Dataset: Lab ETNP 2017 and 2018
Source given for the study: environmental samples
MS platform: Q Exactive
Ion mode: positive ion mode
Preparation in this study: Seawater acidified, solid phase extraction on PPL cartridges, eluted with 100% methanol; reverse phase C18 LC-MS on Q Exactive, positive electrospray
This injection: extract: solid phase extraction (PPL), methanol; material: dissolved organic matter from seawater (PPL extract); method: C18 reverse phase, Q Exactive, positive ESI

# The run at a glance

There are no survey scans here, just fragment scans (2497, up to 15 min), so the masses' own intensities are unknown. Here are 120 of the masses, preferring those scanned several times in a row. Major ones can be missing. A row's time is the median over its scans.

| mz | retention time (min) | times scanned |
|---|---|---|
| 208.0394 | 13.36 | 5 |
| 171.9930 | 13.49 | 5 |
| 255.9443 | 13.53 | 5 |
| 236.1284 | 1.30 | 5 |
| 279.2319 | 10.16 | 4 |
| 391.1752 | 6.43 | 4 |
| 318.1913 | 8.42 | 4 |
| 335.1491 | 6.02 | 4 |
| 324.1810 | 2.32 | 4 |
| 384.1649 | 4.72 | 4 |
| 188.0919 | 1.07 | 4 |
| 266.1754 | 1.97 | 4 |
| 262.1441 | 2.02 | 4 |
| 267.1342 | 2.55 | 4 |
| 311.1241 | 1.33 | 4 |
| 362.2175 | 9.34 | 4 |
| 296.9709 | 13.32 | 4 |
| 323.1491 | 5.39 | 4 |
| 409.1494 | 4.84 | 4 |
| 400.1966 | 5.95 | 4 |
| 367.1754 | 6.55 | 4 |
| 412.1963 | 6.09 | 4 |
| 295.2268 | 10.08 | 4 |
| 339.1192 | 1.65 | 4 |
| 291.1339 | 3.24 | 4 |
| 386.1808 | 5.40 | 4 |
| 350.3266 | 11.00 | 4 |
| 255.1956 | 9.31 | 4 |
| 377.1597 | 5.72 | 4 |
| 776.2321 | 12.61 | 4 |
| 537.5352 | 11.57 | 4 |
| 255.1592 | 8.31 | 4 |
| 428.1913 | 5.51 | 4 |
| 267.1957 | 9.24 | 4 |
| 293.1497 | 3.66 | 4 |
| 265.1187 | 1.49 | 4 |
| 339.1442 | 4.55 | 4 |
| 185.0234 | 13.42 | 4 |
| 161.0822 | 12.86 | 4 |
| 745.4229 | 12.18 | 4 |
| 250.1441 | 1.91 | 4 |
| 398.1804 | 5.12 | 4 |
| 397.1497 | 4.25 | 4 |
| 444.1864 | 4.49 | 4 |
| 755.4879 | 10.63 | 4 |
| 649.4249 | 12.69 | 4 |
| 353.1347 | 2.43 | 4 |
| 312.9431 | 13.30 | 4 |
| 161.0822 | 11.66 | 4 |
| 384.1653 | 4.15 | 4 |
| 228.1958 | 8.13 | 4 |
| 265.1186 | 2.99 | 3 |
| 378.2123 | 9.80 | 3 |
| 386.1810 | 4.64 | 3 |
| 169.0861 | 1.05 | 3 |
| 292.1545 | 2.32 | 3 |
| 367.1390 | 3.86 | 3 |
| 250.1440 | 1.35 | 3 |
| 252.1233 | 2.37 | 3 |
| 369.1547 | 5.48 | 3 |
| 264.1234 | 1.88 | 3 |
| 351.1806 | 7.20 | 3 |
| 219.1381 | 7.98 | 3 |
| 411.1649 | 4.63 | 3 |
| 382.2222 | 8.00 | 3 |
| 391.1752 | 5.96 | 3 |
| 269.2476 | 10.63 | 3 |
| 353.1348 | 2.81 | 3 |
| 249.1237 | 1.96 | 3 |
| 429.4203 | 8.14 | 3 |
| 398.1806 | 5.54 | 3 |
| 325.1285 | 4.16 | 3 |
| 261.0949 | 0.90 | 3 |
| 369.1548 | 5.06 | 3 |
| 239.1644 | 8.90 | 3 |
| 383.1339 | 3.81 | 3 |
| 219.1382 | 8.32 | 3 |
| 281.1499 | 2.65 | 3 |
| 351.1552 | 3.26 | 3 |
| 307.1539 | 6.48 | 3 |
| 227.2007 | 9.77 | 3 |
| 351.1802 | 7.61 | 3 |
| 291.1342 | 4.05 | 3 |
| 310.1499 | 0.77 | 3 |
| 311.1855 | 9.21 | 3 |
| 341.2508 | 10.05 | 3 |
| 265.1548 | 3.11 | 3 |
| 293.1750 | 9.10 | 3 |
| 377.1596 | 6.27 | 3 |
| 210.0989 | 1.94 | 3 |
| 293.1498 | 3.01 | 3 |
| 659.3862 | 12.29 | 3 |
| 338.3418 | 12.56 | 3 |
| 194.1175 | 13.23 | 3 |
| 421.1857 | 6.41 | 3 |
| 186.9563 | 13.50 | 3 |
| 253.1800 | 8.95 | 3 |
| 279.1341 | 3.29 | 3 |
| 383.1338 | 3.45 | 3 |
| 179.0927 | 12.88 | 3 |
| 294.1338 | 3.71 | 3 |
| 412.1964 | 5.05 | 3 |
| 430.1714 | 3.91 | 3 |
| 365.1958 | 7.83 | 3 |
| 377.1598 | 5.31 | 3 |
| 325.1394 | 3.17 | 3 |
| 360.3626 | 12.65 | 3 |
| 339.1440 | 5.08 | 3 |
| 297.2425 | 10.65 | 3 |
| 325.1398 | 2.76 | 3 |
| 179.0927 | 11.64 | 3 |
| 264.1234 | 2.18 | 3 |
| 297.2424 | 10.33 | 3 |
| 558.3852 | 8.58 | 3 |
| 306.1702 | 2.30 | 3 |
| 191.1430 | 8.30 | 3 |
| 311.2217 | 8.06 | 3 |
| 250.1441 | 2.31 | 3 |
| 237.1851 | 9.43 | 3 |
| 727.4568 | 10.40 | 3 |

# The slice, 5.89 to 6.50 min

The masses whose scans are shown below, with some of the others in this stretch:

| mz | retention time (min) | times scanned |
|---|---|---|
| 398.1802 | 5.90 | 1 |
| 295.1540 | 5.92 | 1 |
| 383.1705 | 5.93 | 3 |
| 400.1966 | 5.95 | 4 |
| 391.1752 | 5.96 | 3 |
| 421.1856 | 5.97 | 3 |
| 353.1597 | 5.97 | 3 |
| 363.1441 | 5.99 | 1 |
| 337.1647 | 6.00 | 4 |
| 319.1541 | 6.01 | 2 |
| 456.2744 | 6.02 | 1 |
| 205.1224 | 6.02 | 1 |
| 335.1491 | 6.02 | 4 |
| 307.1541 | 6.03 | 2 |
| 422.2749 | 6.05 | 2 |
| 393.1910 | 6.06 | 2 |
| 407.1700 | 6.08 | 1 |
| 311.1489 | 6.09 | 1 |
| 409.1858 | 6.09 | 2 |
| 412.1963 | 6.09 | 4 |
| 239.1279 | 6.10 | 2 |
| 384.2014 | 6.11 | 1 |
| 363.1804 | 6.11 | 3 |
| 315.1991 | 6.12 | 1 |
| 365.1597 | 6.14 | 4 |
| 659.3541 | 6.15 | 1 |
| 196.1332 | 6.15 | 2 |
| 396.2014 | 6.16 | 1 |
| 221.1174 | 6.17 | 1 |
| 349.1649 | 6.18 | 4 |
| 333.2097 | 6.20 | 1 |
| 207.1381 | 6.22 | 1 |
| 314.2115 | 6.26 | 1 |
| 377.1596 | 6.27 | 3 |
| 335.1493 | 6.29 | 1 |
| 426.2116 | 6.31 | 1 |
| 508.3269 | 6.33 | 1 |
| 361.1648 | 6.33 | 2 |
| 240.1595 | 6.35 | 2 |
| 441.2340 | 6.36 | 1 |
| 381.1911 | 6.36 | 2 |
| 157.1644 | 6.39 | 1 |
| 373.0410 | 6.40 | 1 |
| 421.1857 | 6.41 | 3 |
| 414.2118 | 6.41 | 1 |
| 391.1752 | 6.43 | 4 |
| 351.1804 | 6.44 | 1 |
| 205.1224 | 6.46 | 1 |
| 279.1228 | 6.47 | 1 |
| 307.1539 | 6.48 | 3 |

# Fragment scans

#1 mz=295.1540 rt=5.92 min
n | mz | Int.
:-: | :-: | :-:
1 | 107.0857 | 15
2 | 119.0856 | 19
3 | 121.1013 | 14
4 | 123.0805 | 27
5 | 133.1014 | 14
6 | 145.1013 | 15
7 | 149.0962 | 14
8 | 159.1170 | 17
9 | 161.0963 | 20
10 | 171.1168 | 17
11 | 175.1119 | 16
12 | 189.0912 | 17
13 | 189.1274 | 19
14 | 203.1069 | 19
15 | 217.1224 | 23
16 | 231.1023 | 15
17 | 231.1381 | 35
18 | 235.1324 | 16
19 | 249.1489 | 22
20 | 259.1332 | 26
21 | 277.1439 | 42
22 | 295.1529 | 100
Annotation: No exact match. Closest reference: parthenolide, C=C1C(=O)OC2C1CCC(C)=CCCC1(C)OC21 ([M+H]+ 249.1485), shifted by +46.0055 (+CH2O2). (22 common, 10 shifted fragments) Likely C16H22O5, observed as [M+H]+. The link is tentative.
Annotated peaks:
  m/z 107.0857 C8H11+
  m/z 119.0856 C9H11+
  m/z 133.1014 C10H13+
  m/z 145.1013 C11H13+
  m/z 159.1170 C12H15+
  m/z 161.0963 C11H13O+
  m/z 171.1168 C13H15+
  m/z 175.1119 C12H15O+
  m/z 189.0912 C12H13O2+
  m/z 189.1274 C13H17O+
  m/z 203.1069 C13H15O2+ (C3H8O3 lost)
  m/z 217.1224 C14H17O2+ (C2H6O3 lost)
  m/z 231.1381 C15H19O2+ (CH2O2 + H2O lost)
  m/z 235.1324 C14H19O3+ (C2H4O2 lost)
  m/z 249.1489 C15H21O3+ (CH2O2 lost)
  m/z 259.1332 C16H19O3+ (2 H2O lost)
  m/z 277.1439 C16H21O4+ (H2O lost)
  m/z 295.1529 C16H23O5+ precursor

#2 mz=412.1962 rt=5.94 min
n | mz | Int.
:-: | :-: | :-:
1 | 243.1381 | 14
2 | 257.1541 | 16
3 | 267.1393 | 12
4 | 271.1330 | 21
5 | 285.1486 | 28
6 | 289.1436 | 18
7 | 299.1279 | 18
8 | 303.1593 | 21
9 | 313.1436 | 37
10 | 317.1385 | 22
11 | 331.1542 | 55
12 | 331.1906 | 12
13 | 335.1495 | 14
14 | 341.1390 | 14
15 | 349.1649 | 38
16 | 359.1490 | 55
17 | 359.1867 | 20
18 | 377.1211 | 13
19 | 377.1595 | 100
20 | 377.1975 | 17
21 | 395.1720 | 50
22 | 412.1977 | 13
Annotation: C20H30NO8+; most likely C20H26O8 as [M+NH4]+. No structure assigned. (p = 0.99).
Annotated peaks:
  m/z 243.1381 C16H19O2+
  m/z 257.1541 C17H21O2+
  m/z 271.1330 C17H19O3+
  m/z 285.1486 C18H21O3+
  m/z 289.1436 C17H21O4+
  m/z 299.1279 C18H19O4+
  m/z 303.1593 C18H23O4+
  m/z 313.1436 C19H21O4+
  m/z 317.1385 C18H21O5+
  m/z 331.1542 C19H23O5+
  m/z 335.1495 C18H23O6+ (C2H7NO2 lost)
  m/z 341.1390 C20H21O5+
  m/z 349.1649 C19H25O6+ (CH5NO2 lost)
  m/z 359.1490 C20H23O6+ (2 H2O + NH3 lost)
  m/z 377.1595 C20H25O7+ (H2O + NH3 lost)
  m/z 412.1977 C20H30NO8+ precursor

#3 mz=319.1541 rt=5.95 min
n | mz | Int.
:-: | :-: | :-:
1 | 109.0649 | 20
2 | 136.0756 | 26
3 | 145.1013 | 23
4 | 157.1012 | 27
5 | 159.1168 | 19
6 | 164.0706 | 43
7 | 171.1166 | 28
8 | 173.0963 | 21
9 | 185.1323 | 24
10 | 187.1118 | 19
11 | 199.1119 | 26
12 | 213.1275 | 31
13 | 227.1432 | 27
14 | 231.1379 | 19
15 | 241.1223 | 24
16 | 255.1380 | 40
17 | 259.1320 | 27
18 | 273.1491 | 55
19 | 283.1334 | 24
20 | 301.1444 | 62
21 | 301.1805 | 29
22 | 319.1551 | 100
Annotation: Composition C18H23O5+; not identified further. (p = 1.00).
Annotated peaks:
  m/z 109.0649 C7H9O+
  m/z 145.1013 C11H13+
  m/z 157.1012 C12H13+
  m/z 159.1168 C12H15+
  m/z 171.1166 C13H15+
  m/z 173.0963 C12H13O+
  m/z 185.1323 C14H17+
  m/z 187.1118 C13H15O+
  m/z 199.1119 C14H15O+
  m/z 213.1275 C15H17O+
  m/z 227.1432 C16H19O+ (C2H4O4 lost)
  m/z 231.1379 C15H19O2+ (C3H4O3 lost)
  m/z 241.1223 C16H17O2+ (C2H6O3 lost)
  m/z 255.1380 C17H19O2+ (CH2O2 + H2O lost)
  m/z 259.1320 C16H19O3+ (C2H4O2 lost)
  m/z 273.1491 C17H21O3+ (CH2O2 lost)
  m/z 283.1334 C18H19O3+ (2 H2O lost)
  m/z 301.1444 C18H21O4+ (H2O lost)
  m/z 319.1551 C18H23O5+ precursor

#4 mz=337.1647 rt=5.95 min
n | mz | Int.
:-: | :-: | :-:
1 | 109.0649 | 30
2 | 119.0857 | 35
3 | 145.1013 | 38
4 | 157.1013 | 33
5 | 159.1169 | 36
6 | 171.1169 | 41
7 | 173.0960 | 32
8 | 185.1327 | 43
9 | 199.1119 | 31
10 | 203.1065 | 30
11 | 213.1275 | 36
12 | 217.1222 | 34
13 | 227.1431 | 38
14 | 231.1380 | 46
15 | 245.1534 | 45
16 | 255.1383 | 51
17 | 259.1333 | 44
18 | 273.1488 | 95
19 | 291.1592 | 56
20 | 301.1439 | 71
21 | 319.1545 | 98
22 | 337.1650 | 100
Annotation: Composition C18H25O6+; not identified further. (p = 1.00).
Annotated peaks:
  m/z 109.0649 C7H9O+
  m/z 119.0857 C9H11+
  m/z 145.1013 C11H13+
  m/z 157.1013 C12H13+
  m/z 159.1169 C12H15+
  m/z 171.1169 C13H15+
  m/z 173.0960 C12H13O+
  m/z 185.1327 C14H17+
  m/z 199.1119 C14H15O+
  m/z 203.1065 C13H15O2+
  m/z 213.1275 C15H17O+
  m/z 217.1222 C14H17O2+
  m/z 227.1431 C16H19O+
  m/z 231.1380 C15H19O2+
  m/z 245.1534 C16H21O2+ (C2H4O4 lost)
  m/z 255.1383 C17H19O2+
  m/z 259.1333 C16H19O3+ (C2H6O3 lost)
  m/z 273.1488 C17H21O3+ (CH2O2 + H2O lost)
  m/z 291.1592 C17H23O4+ (CH2O2 lost)
  m/z 301.1439 C18H21O4+ (2 H2O lost)
  m/z 319.1545 C18H23O5+ (H2O lost)
  m/z 337.1650 C18H25O6+ precursor

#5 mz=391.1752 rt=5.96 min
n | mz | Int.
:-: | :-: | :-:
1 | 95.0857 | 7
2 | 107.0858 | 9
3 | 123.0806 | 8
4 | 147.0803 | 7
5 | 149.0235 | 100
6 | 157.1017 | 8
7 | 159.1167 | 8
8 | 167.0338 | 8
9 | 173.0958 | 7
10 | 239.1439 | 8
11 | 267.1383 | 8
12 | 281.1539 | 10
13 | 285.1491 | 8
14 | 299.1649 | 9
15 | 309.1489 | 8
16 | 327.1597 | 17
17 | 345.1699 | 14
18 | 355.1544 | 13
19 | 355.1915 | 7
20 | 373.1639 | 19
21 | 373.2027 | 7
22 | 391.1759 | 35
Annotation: C21H27O7+; most likely C21H26O7 as [M+H]+. No structure assigned. (p = 0.80).
Annotated peaks:
  m/z 95.0857 C7H11+
  m/z 107.0858 C8H11+
  m/z 147.0803 C10H11O+
  m/z 149.0235 C8H5O3+
  m/z 157.1017 C12H13+
  m/z 159.1167 C12H15+
  m/z 167.0338 C8H7O4+
  m/z 173.0958 C12H13O+
  m/z 239.1439 C17H19O+
  m/z 267.1383 C18H19O2+
  m/z 281.1539 C19H21O2+
  m/z 285.1491 C18H21O3+
  m/z 299.1649 C19H23O3+ (C2H4O4 lost)
  m/z 309.1489 C20H21O3+
  m/z 327.1597 C20H23O4+ (CH2O2 + H2O lost)
  m/z 345.1699 C20H25O5+ (CH2O2 lost)
  m/z 355.1544 C21H23O5+ (2 H2O lost)
  m/z 373.1639 C21H25O6+ (H2O lost)
  m/z 391.1759 C21H27O7+ precursor

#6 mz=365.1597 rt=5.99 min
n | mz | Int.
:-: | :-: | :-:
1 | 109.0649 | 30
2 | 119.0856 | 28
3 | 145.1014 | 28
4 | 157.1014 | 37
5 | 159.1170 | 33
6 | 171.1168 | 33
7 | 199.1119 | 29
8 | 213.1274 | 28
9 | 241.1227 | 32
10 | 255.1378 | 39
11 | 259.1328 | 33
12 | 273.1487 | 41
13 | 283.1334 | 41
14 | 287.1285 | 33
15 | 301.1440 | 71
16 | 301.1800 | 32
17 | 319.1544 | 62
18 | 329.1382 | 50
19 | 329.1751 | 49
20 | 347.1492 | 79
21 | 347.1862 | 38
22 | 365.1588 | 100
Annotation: Composition C19H25O7+; not identified further. (p = 1.00).
Annotated peaks:
  m/z 109.0649 C7H9O+
  m/z 119.0856 C9H11+
  m/z 145.1014 C11H13+
  m/z 157.1014 C12H13+
  m/z 159.1170 C12H15+
  m/z 171.1168 C13H15+
  m/z 199.1119 C14H15O+
  m/z 213.1274 C15H17O+
  m/z 241.1227 C16H17O2+
  m/z 255.1378 C17H19O2+
  m/z 259.1328 C16H19O3+
  m/z 273.1487 C17H21O3+ (C2H4O4 lost)
  m/z 283.1334 C18H19O3+
  m/z 287.1285 C17H19O4+ (C2H6O3 lost)
  m/z 301.1440 C18H21O4+ (CH2O2 + H2O lost)
  m/z 319.1544 C18H23O5+ (CH2O2 lost)
  m/z 329.1382 C19H21O5+ (2 H2O lost)
  m/z 347.1492 C19H23O6+ (H2O lost)
  m/z 365.1588 C19H25O7+ precursor

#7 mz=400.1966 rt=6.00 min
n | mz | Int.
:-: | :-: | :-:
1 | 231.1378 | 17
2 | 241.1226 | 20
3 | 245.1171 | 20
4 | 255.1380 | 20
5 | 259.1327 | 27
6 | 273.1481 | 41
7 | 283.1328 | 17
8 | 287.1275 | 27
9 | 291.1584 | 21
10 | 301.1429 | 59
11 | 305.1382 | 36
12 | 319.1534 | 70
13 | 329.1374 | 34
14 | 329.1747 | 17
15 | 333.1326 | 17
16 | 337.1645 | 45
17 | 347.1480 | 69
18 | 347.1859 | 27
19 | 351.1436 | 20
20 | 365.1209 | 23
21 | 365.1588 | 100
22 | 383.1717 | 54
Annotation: C19H30NO8+; most likely C19H26O8 as [M+NH4]+. No structure assigned. (p = 0.96).
Annotated peaks:
  m/z 231.1378 C15H19O2+
  m/z 241.1226 C16H17O2+
  m/z 255.1380 C17H19O2+
  m/z 259.1327 C16H19O3+
  m/z 273.1481 C17H21O3+
  m/z 283.1328 C18H19O3+
  m/z 287.1275 C17H19O4+
  m/z 291.1584 C17H23O4+
  m/z 301.1429 C18H21O4+
  m/z 305.1382 C17H21O5+
  m/z 319.1534 C18H23O5+
  m/z 333.1326 C18H21O6+
  m/z 337.1645 C18H25O6+ (CH5NO2 lost)
  m/z 347.1480 C19H23O6+ (2 H2O + NH3 lost)
  m/z 351.1436 C18H23O7+
  m/z 365.1588 C19H25O7+ (H2O + NH3 lost)

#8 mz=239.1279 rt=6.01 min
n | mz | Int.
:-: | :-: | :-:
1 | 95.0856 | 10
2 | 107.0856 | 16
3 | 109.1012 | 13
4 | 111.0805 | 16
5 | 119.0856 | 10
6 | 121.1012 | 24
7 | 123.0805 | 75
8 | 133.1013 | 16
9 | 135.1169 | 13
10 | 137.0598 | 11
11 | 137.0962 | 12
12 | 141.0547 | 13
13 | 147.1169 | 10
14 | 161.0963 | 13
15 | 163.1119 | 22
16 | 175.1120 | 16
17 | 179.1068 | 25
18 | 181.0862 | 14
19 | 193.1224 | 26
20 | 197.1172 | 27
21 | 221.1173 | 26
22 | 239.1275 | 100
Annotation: C13H19O4+; most likely C13H18O4 as [M+H]+. No structure assigned. (p = 0.79).
Annotated peaks:
  m/z 95.0856 C7H11+
  m/z 107.0856 C8H11+
  m/z 109.1012 C8H13+
  m/z 111.0805 C7H11O+
  m/z 119.0856 C9H11+
  m/z 133.1013 C10H13+
  m/z 135.1169 C10H15+
  m/z 137.0598 C8H9O2+
  m/z 137.0962 C9H13O+
  m/z 141.0547 C7H9O3+ (C6H10O lost)
  m/z 147.1169 C11H15+ (C2H4O4 lost)
  m/z 161.0963 C11H13O+ (C2H6O3 lost)
  m/z 163.1119 C11H15O+ (C2H4O3 lost)
  m/z 175.1120 C12H15O+ (CH2O2 + H2O lost)
  m/z 179.1068 C11H15O2+ (C2H4O2 lost)
  m/z 181.0862 C10H13O3+ (C3H6O lost)
  m/z 193.1224 C12H17O2+ (CH2O2 lost)
  m/z 197.1172 C11H17O3+ (C2H2O lost)
  m/z 221.1173 C13H17O3+ (H2O lost)
  m/z 239.1275 C13H19O4+ precursor

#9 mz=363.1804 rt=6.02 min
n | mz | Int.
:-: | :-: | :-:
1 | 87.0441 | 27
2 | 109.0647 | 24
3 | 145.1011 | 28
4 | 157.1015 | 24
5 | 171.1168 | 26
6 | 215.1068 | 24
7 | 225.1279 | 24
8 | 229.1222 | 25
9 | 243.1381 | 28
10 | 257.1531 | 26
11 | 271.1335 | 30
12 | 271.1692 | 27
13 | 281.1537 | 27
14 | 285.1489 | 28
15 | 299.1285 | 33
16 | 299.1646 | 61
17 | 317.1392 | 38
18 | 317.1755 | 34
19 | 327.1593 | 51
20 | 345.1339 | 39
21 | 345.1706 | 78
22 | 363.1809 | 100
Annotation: Composition C20H27O6+; not identified further. (p = 1.00).
Annotated peaks:
  m/z 87.0441 C4H7O2+
  m/z 109.0647 C7H9O+
  m/z 145.1011 C11H13+
  m/z 157.1015 C12H13+
  m/z 171.1168 C13H15+
  m/z 215.1068 C14H15O2+
  m/z 225.1279 C16H17O+
  m/z 229.1222 C15H17O2+
  m/z 243.1381 C16H19O2+
  m/z 257.1531 C17H21O2+
  m/z 271.1335 C17H19O3+ (C3H8O3 lost)
  m/z 271.1692 C18H23O2+ (C2H4O4 lost)
  m/z 281.1537 C19H21O2+
  m/z 285.1489 C18H21O3+ (C2H6O3 lost)
  m/z 299.1285 C18H19O4+
  m/z 299.1646 C19H23O3+ (CH2O2 + H2O lost)
  m/z 317.1392 C18H21O5+ (C2H6O lost)
  m/z 317.1755 C19H25O4+ (CH2O2 lost)
  m/z 327.1593 C20H23O4+ (2 H2O lost)
  m/z 345.1706 C20H25O5+ (H2O lost)
  m/z 363.1809 C20H27O6+ precursor

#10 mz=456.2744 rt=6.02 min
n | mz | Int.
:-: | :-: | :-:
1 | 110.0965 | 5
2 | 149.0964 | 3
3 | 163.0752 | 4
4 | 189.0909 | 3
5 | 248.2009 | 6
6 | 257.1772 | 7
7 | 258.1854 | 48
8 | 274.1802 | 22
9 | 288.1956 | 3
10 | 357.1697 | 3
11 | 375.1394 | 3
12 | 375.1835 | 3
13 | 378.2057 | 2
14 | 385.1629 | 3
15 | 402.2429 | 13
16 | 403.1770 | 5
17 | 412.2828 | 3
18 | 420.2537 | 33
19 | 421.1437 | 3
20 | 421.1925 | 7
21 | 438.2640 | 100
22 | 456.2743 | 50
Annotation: Composition C27H38NO5+; not identified further. (p = 0.91).
Annotated peaks:
  m/z 110.0965 C7H12N+
  m/z 248.2009 C16H26NO+
  m/z 258.1854 C17H24NO+
  m/z 274.1802 C17H24NO2+
  m/z 402.2429 C27H32NO2+ (3 H2O lost)
  m/z 420.2537 C27H34NO3+ (2 H2O lost)
  m/z 438.2640 C27H36NO4+ (H2O lost)
  m/z 456.2743 C27H38NO5+ precursor

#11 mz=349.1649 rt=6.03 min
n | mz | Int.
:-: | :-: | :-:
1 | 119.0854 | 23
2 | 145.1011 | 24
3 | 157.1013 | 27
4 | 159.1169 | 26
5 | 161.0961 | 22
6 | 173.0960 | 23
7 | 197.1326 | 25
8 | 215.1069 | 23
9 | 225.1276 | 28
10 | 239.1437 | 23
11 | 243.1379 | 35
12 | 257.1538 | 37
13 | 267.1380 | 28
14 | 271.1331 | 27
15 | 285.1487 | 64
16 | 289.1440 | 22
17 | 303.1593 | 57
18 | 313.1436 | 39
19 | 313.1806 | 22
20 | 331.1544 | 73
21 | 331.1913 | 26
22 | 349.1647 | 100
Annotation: Composition C19H25O6+; not identified further. (p = 1.00).
Annotated peaks:
  m/z 119.0854 C9H11+
  m/z 145.1011 C11H13+
  m/z 157.1013 C12H13+
  m/z 159.1169 C12H15+
  m/z 161.0961 C11H13O+
  m/z 173.0960 C12H13O+
  m/z 197.1326 C15H17+
  m/z 215.1069 C14H15O2+
  m/z 225.1276 C16H17O+
  m/z 239.1437 C17H19O+
  m/z 243.1379 C16H19O2+
  m/z 257.1538 C17H21O2+ (C2H4O4 lost)
  m/z 267.1380 C18H19O2+
  m/z 271.1331 C17H19O3+ (C2H6O3 lost)
  m/z 285.1487 C18H21O3+ (CH2O2 + H2O lost)
  m/z 289.1440 C17H21O4+ (C2H4O2 lost)
  m/z 303.1593 C18H23O4+ (CH2O2 lost)
  m/z 313.1436 C19H21O4+ (2 H2O lost)
  m/z 331.1544 C19H23O5+ (H2O lost)
  m/z 349.1647 C19H25O6+ precursor

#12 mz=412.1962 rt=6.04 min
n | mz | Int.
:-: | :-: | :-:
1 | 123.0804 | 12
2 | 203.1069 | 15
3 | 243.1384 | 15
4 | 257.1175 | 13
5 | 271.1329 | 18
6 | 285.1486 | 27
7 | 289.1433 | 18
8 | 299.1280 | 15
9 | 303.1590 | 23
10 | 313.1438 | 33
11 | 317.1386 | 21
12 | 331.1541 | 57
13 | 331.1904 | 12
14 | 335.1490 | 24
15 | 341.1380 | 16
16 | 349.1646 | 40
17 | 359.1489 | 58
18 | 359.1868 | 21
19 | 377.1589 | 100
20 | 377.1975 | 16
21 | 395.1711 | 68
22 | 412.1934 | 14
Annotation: C20H30NO8+; most likely C20H26O8 as [M+NH4]+. No structure assigned. (p = 0.98).
Annotated peaks:
  m/z 203.1069 C13H15O2+
  m/z 243.1384 C16H19O2+
  m/z 271.1329 C17H19O3+
  m/z 285.1486 C18H21O3+
  m/z 289.1433 C17H21O4+
  m/z 299.1280 C18H19O4+
  m/z 303.1590 C18H23O4+
  m/z 313.1438 C19H21O4+
  m/z 317.1386 C18H21O5+
  m/z 331.1541 C19H23O5+
  m/z 335.1490 C18H23O6+ (C2H7NO2 lost)
  m/z 341.1380 C20H21O5+
  m/z 349.1646 C19H25O6+ (CH5NO2 lost)
  m/z 359.1489 C20H23O6+ (2 H2O + NH3 lost)
  m/z 377.1589 C20H25O7+ (H2O + NH3 lost)
  m/z 395.1711 C20H27O8+ (NH3 lost)
  m/z 412.1934 C20H30NO8+ precursor

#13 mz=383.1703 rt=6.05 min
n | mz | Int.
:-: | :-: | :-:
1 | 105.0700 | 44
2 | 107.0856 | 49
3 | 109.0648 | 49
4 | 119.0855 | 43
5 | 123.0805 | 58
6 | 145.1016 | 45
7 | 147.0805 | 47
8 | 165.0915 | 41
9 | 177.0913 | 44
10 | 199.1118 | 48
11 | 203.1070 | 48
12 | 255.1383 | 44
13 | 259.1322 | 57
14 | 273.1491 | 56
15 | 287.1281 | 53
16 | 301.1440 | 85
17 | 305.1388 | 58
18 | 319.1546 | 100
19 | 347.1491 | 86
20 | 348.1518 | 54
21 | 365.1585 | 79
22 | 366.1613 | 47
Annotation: Comes out with scan 7, and together they fit one molecule, C19H26O8, as [M+NH4]+ there and [M+H]+ here. The ion is then C19H27O8+.
Annotated peaks:
  m/z 105.0700 C8H9+
  m/z 107.0856 C8H11+
  m/z 109.0648 C7H9O+
  m/z 119.0855 C9H11+
  m/z 145.1016 C11H13+
  m/z 147.0805 C10H11O+
  m/z 165.0915 C10H13O2+
  m/z 177.0913 C11H13O2+
  m/z 199.1118 C14H15O+
  m/z 203.1070 C13H15O2+
  m/z 255.1383 C17H19O2+
  m/z 259.1322 C16H19O3+
  m/z 273.1491 C17H21O3+
  m/z 287.1281 C17H19O4+
  m/z 301.1440 C18H21O4+
  m/z 305.1388 C17H21O5+ (C2H6O3 lost)
  m/z 319.1546 C18H23O5+ (CH2O2 + H2O lost)
  m/z 347.1491 C19H23O6+ (2 H2O lost)

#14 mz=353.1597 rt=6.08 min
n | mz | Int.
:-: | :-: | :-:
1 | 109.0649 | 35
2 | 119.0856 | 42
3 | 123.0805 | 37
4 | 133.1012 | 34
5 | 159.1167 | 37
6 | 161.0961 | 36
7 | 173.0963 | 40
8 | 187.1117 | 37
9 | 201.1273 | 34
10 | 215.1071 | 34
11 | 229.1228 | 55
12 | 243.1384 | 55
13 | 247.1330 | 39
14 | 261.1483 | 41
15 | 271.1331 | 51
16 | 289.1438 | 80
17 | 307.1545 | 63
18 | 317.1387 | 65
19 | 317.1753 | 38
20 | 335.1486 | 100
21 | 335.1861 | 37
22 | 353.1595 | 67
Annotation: C18H25O7+; most likely C18H24O7 as [M+H]+. No structure assigned. (p = 0.89).
Annotated peaks:
  m/z 109.0649 C7H9O+
  m/z 119.0856 C9H11+
  m/z 133.1012 C10H13+
  m/z 159.1167 C12H15+
  m/z 161.0961 C11H13O+
  m/z 173.0963 C12H13O+
  m/z 187.1117 C13H15O+
  m/z 201.1273 C14H17O+
  m/z 215.1071 C14H15O2+
  m/z 229.1228 C15H17O2+
  m/z 243.1384 C16H19O2+
  m/z 247.1330 C15H19O3+
  m/z 261.1483 C16H21O3+ (C2H4O4 lost)
  m/z 271.1331 C17H19O3+
  m/z 289.1438 C17H21O4+ (CH2O2 + H2O lost)
  m/z 307.1545 C17H23O5+ (CH2O2 lost)
  m/z 317.1387 C18H21O5+ (2 H2O lost)
  m/z 335.1486 C18H23O6+ (H2O lost)
  m/z 353.1595 C18H25O7+ precursor

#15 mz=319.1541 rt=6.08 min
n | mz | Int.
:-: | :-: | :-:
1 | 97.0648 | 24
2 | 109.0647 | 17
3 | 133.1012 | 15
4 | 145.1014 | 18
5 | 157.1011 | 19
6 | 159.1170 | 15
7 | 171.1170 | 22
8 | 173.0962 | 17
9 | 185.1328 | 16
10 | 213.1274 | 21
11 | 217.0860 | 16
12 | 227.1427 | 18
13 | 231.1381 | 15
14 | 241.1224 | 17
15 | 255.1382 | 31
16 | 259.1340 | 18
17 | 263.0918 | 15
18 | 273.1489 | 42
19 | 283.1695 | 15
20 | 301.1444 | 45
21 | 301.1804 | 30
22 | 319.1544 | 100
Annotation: Composition C18H23O5+; not identified further. (p = 1.00).
Annotated peaks:
  m/z 97.0648 C6H9O+
  m/z 109.0647 C7H9O+
  m/z 133.1012 C10H13+
  m/z 145.1014 C11H13+
  m/z 157.1011 C12H13+
  m/z 159.1170 C12H15+
  m/z 171.1170 C13H15+
  m/z 173.0962 C12H13O+
  m/z 185.1328 C14H17+
  m/z 213.1274 C15H17O+
  m/z 217.0860 C13H13O3+
  m/z 227.1427 C16H19O+ (C2H4O4 lost)
  m/z 231.1381 C15H19O2+ (C3H4O3 lost)
  m/z 241.1224 C16H17O2+ (C2H6O3 lost)
  m/z 255.1382 C17H19O2+ (CH2O2 + H2O lost)
  m/z 259.1340 C16H19O3+ (C2H4O2 lost)
  m/z 263.0918 C14H15O5+ (C4H8 lost)
  m/z 273.1489 C17H21O3+ (CH2O2 lost)
  m/z 301.1444 C18H21O4+ (H2O lost)
  m/z 319.1544 C18H23O5+ precursor

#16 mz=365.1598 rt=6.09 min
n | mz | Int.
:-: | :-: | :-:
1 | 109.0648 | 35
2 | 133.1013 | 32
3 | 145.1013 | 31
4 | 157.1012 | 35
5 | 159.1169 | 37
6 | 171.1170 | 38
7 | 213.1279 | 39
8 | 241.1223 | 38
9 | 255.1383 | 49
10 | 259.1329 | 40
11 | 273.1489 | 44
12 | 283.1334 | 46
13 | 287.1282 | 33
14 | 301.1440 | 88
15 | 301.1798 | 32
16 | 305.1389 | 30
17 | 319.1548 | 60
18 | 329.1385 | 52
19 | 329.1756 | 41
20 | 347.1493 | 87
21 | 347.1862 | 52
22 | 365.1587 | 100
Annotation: Composition C19H25O7+; not identified further. (p = 1.00).
Annotated peaks:
  m/z 109.0648 C7H9O+
  m/z 133.1013 C10H13+
  m/z 145.1013 C11H13+
  m/z 157.1012 C12H13+
  m/z 159.1169 C12H15+
  m/z 171.1170 C13H15+
  m/z 213.1279 C15H17O+
  m/z 241.1223 C16H17O2+
  m/z 255.1383 C17H19O2+
  m/z 259.1329 C16H19O3+
  m/z 273.1489 C17H21O3+ (C2H4O4 lost)
  m/z 283.1334 C18H19O3+
  m/z 287.1282 C17H19O4+ (C2H6O3 lost)
  m/z 301.1440 C18H21O4+ (CH2O2 + H2O lost)
  m/z 305.1389 C17H21O5+ (C2H4O2 lost)
  m/z 319.1548 C18H23O5+ (CH2O2 lost)
  m/z 329.1385 C19H21O5+ (2 H2O lost)
  m/z 347.1493 C19H23O6+ (H2O lost)
  m/z 365.1587 C19H25O7+ precursor

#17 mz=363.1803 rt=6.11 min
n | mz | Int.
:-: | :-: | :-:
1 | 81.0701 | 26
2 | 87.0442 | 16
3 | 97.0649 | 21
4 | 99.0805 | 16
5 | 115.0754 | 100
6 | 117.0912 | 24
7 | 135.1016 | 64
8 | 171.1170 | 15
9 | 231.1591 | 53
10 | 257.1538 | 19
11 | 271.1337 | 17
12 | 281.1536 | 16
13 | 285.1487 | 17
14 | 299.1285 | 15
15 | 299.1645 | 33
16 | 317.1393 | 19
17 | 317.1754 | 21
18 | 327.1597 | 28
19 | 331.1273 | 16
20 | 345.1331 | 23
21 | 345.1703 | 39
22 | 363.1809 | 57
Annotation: Composition C20H27O6+; not identified further. (p = 1.00).
Annotated peaks:
  m/z 81.0701 C6H9+
  m/z 87.0442 C4H7O2+
  m/z 97.0649 C6H9O+
  m/z 99.0805 C6H11O+
  m/z 115.0754 C6H11O2+
  m/z 117.0912 C6H13O2+
  m/z 135.1016 C6H15O3+
  m/z 171.1170 C13H15+
  m/z 231.1591 C12H23O4+
  m/z 257.1538 C17H21O2+
  m/z 271.1337 C17H19O3+ (C3H8O3 lost)
  m/z 281.1536 C19H21O2+
  m/z 285.1487 C18H21O3+ (C2H6O3 lost)
  m/z 299.1285 C18H19O4+
  m/z 299.1645 C19H23O3+ (CH2O2 + H2O lost)
  m/z 317.1393 C18H21O5+ (C2H6O lost)
  m/z 317.1754 C19H25O4+ (CH2O2 lost)
  m/z 327.1597 C20H23O4+ (2 H2O lost)
  m/z 345.1703 C20H25O5+ (H2O lost)
  m/z 363.1809 C20H27O6+ precursor

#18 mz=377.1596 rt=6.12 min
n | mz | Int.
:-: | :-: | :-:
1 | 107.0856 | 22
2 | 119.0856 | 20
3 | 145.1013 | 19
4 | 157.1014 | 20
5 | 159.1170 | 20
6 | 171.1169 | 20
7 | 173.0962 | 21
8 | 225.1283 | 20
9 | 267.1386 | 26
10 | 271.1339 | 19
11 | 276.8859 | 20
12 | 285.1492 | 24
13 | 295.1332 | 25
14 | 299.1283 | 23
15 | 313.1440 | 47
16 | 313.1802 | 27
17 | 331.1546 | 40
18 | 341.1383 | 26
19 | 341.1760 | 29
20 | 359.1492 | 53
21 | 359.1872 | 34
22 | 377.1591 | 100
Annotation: Composition C20H25O7+; not identified further. (p = 1.00).
Annotated peaks:
  m/z 107.0856 C8H11+
  m/z 119.0856 C9H11+
  m/z 145.1013 C11H13+
  m/z 157.1014 C12H13+
  m/z 159.1170 C12H15+
  m/z 171.1169 C13H15+
  m/z 173.0962 C12H13O+
  m/z 225.1283 C16H17O+
  m/z 267.1386 C18H19O2+
  m/z 271.1339 C17H19O3+
  m/z 285.1492 C18H21O3+ (C2H4O4 lost)
  m/z 295.1332 C19H19O3+
  m/z 299.1283 C18H19O4+ (C2H6O3 lost)
  m/z 313.1440 C19H21O4+ (CH2O2 + H2O lost)
  m/z 331.1546 C19H23O5+ (CH2O2 lost)
  m/z 341.1383 C20H21O5+ (2 H2O lost)
  m/z 359.1492 C20H23O6+ (H2O lost)
  m/z 377.1591 C20H25O7+ precursor

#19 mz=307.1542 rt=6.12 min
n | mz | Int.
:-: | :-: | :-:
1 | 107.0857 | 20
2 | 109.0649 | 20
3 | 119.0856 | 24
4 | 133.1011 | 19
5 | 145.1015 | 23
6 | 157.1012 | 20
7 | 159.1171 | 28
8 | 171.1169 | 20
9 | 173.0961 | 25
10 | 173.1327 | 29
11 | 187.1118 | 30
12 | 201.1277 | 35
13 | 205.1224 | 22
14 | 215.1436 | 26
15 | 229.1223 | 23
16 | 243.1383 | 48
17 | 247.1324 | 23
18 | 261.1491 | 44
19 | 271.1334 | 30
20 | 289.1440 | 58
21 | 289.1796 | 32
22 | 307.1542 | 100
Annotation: Composition C17H23O5+; not identified further. (p = 1.00).
Annotated peaks:
  m/z 107.0857 C8H11+
  m/z 109.0649 C7H9O+
  m/z 119.0856 C9H11+
  m/z 133.1011 C10H13+
  m/z 145.1015 C11H13+
  m/z 157.1012 C12H13+
  m/z 159.1171 C12H15+
  m/z 171.1169 C13H15+
  m/z 173.0961 C12H13O+
  m/z 173.1327 C13H17+
  m/z 187.1118 C13H15O+
  m/z 201.1277 C14H17O+
  m/z 205.1224 C13H17O2+
  m/z 215.1436 C15H19O+ (C2H4O4 lost)
  m/z 229.1223 C15H17O2+ (C2H6O3 lost)
  m/z 243.1383 C16H19O2+ (CH2O2 + H2O lost)
  m/z 247.1324 C15H19O3+ (C2H4O2 lost)
  m/z 261.1491 C16H21O3+ (CH2O2 lost)
  m/z 271.1334 C17H19O3+ (2 H2O lost)
  m/z 289.1440 C17H21O4+ (H2O lost)
  m/z 307.1542 C17H23O5+ precursor

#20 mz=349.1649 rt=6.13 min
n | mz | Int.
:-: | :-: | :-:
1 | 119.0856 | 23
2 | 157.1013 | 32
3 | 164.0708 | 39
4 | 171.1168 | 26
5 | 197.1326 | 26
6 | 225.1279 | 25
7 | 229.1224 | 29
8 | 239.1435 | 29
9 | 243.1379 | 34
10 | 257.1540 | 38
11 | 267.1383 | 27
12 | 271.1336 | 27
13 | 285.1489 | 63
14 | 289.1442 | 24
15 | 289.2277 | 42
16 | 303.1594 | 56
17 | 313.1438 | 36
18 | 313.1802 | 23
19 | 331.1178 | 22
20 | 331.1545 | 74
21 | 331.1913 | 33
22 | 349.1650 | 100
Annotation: Composition C19H25O6+; not identified further. (p = 1.00).
Annotated peaks:
  m/z 119.0856 C9H11+
  m/z 157.1013 C12H13+
  m/z 171.1168 C13H15+
  m/z 197.1326 C15H17+
  m/z 225.1279 C16H17O+
  m/z 229.1224 C15H17O2+
  m/z 239.1435 C17H19O+
  m/z 243.1379 C16H19O2+
  m/z 257.1540 C17H21O2+ (C2H4O4 lost)
  m/z 267.1383 C18H19O2+
  m/z 271.1336 C17H19O3+ (C2H6O3 lost)
  m/z 285.1489 C18H21O3+ (CH2O2 + H2O lost)
  m/z 289.1442 C17H21O4+ (C2H4O2 lost)
  m/z 303.1594 C18H23O4+ (CH2O2 lost)
  m/z 313.1438 C19H21O4+ (2 H2O lost)
  m/z 331.1545 C19H23O5+ (H2O lost)
  m/z 349.1650 C19H25O6+ precursor

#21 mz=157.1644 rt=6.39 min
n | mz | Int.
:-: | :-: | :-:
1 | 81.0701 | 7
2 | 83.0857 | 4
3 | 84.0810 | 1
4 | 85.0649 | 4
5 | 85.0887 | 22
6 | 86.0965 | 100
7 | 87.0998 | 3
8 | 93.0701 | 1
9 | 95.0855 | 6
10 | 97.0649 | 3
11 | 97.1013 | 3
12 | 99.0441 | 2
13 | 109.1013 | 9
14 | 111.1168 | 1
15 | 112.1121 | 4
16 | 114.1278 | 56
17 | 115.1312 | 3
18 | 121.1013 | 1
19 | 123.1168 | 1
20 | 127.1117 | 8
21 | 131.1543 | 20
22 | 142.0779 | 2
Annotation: No confident formula. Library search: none.

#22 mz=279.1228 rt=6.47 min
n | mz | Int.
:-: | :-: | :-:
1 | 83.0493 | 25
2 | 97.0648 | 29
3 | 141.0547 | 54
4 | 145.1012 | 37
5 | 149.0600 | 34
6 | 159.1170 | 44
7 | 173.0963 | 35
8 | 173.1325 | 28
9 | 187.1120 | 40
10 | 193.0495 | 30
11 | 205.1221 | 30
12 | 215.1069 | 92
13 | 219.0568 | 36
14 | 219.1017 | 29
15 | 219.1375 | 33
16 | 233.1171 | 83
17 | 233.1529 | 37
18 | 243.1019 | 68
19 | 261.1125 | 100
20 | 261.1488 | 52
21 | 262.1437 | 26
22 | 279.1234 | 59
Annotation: Composition C15H19O5+; not identified further. (p = 1.00).
Annotated peaks:
  m/z 83.0493 C5H7O+
  m/z 97.0648 C6H9O+
  m/z 141.0547 C7H9O3+
  m/z 145.1012 C11H13+
  m/z 149.0600 C9H9O2+
  m/z 159.1170 C12H15+
  m/z 173.0963 C12H13O+
  m/z 173.1325 C13H17+
  m/z 187.1120 C13H15O+ (C2H4O4 lost)
  m/z 193.0495 C10H9O4+ (C5H10O lost)
  m/z 205.1221 C13H17O2+ (C2H2O3 lost)
  m/z 215.1069 C14H15O2+ (CH2O2 + H2O lost)
  m/z 219.1017 C13H15O3+ (C2H4O2 lost)
  m/z 233.1171 C14H17O3+ (CH2O2 lost)
  m/z 243.1019 C15H15O3+ (2 H2O lost)
  m/z 261.1125 C15H17O4+ (H2O lost)
  m/z 279.1234 C15H19O5+ precursor

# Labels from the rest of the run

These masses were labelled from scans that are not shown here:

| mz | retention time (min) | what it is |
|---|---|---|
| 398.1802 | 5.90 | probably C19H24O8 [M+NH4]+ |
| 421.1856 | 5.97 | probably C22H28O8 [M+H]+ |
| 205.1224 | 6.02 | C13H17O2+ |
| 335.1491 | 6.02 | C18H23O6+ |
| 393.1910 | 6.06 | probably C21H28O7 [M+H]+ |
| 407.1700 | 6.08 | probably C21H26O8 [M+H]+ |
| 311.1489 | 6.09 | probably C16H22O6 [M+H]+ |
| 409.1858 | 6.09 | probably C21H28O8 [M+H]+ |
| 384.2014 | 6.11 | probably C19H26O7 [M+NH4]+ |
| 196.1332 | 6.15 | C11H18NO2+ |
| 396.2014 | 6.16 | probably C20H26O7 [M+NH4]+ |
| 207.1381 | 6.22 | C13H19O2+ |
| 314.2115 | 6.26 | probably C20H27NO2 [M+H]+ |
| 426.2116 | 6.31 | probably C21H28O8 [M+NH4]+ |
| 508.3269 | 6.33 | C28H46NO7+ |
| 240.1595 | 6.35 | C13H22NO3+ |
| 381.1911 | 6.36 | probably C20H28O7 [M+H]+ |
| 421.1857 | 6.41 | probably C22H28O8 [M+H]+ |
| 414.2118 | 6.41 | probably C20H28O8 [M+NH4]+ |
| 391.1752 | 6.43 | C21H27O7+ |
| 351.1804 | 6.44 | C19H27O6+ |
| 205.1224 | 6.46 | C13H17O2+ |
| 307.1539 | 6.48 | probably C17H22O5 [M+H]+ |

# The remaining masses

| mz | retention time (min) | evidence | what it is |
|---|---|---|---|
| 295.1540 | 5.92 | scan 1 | probably C16H22O5 [M+H]+ |
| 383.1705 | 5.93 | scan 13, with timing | probably [M+H]+ of the molecule that gives 400.1966 (C19H26O8) |
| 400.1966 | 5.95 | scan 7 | probably C19H26O8 [M+NH4]+ |
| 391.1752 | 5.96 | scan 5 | probably C21H26O7 [M+H]+ |
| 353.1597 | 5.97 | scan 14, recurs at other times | probably C18H24O7 [M+H]+ (perhaps background, or a peak's tail) |
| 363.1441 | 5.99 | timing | probably [M+H-H2O]+ of the molecule that gives 398.1802 (C19H24O8) |
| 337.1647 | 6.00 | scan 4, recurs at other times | C18H25O6+ (perhaps background, or a peak's tail) |
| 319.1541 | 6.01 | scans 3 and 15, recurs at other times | C18H23O5+ (perhaps background, or a peak's tail) |
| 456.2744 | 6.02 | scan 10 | C27H38NO5+ |
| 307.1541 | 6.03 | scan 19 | C17H23O5+ |
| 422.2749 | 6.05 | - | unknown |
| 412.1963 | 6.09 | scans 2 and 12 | probably C20H26O8 [M+NH4]+ |
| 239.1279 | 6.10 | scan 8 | probably C13H18O4 [M+H]+ |
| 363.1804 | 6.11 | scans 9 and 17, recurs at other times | C20H27O6+ (perhaps background, or a peak's tail) |
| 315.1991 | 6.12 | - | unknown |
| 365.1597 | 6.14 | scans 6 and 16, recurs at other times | C19H25O7+ (perhaps background, or a peak's tail) |
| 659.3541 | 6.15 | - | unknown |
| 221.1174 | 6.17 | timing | probably [M+H-H2O]+ of the molecule that gives 239.1279 (C13H18O4) |
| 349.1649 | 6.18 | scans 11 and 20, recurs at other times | C19H25O6+ (perhaps background, or a peak's tail) |
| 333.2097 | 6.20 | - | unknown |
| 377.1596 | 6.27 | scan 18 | C20H25O7+ |
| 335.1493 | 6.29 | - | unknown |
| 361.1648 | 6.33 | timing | probably [M+H-2H2O]+ of the molecule that gives 414.2118 (C20H28O8) |
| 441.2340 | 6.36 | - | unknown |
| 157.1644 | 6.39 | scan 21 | unknown |
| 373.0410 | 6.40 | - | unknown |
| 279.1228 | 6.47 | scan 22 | C15H19O5+ |

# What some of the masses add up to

- At 5.90 min, 2 masses probably come from one molecule, C19H24O8: 398.1802 [M+NH4]+ and 363.1441 [M+H-H2O]+.
- At 5.95 min, 2 masses probably come from one molecule, C19H26O8: 400.1966 [M+NH4]+ and 383.1705 [M+H]+.
- At 6.10 min, 2 masses probably come from one molecule, C13H18O4: 239.1279 [M+H]+ and 221.1174 [M+H-H2O]+.
- At 6.41 min, 2 masses probably come from one molecule, C20H28O8: 414.2118 [M+NH4]+ and 361.1648 [M+H-2H2O]+.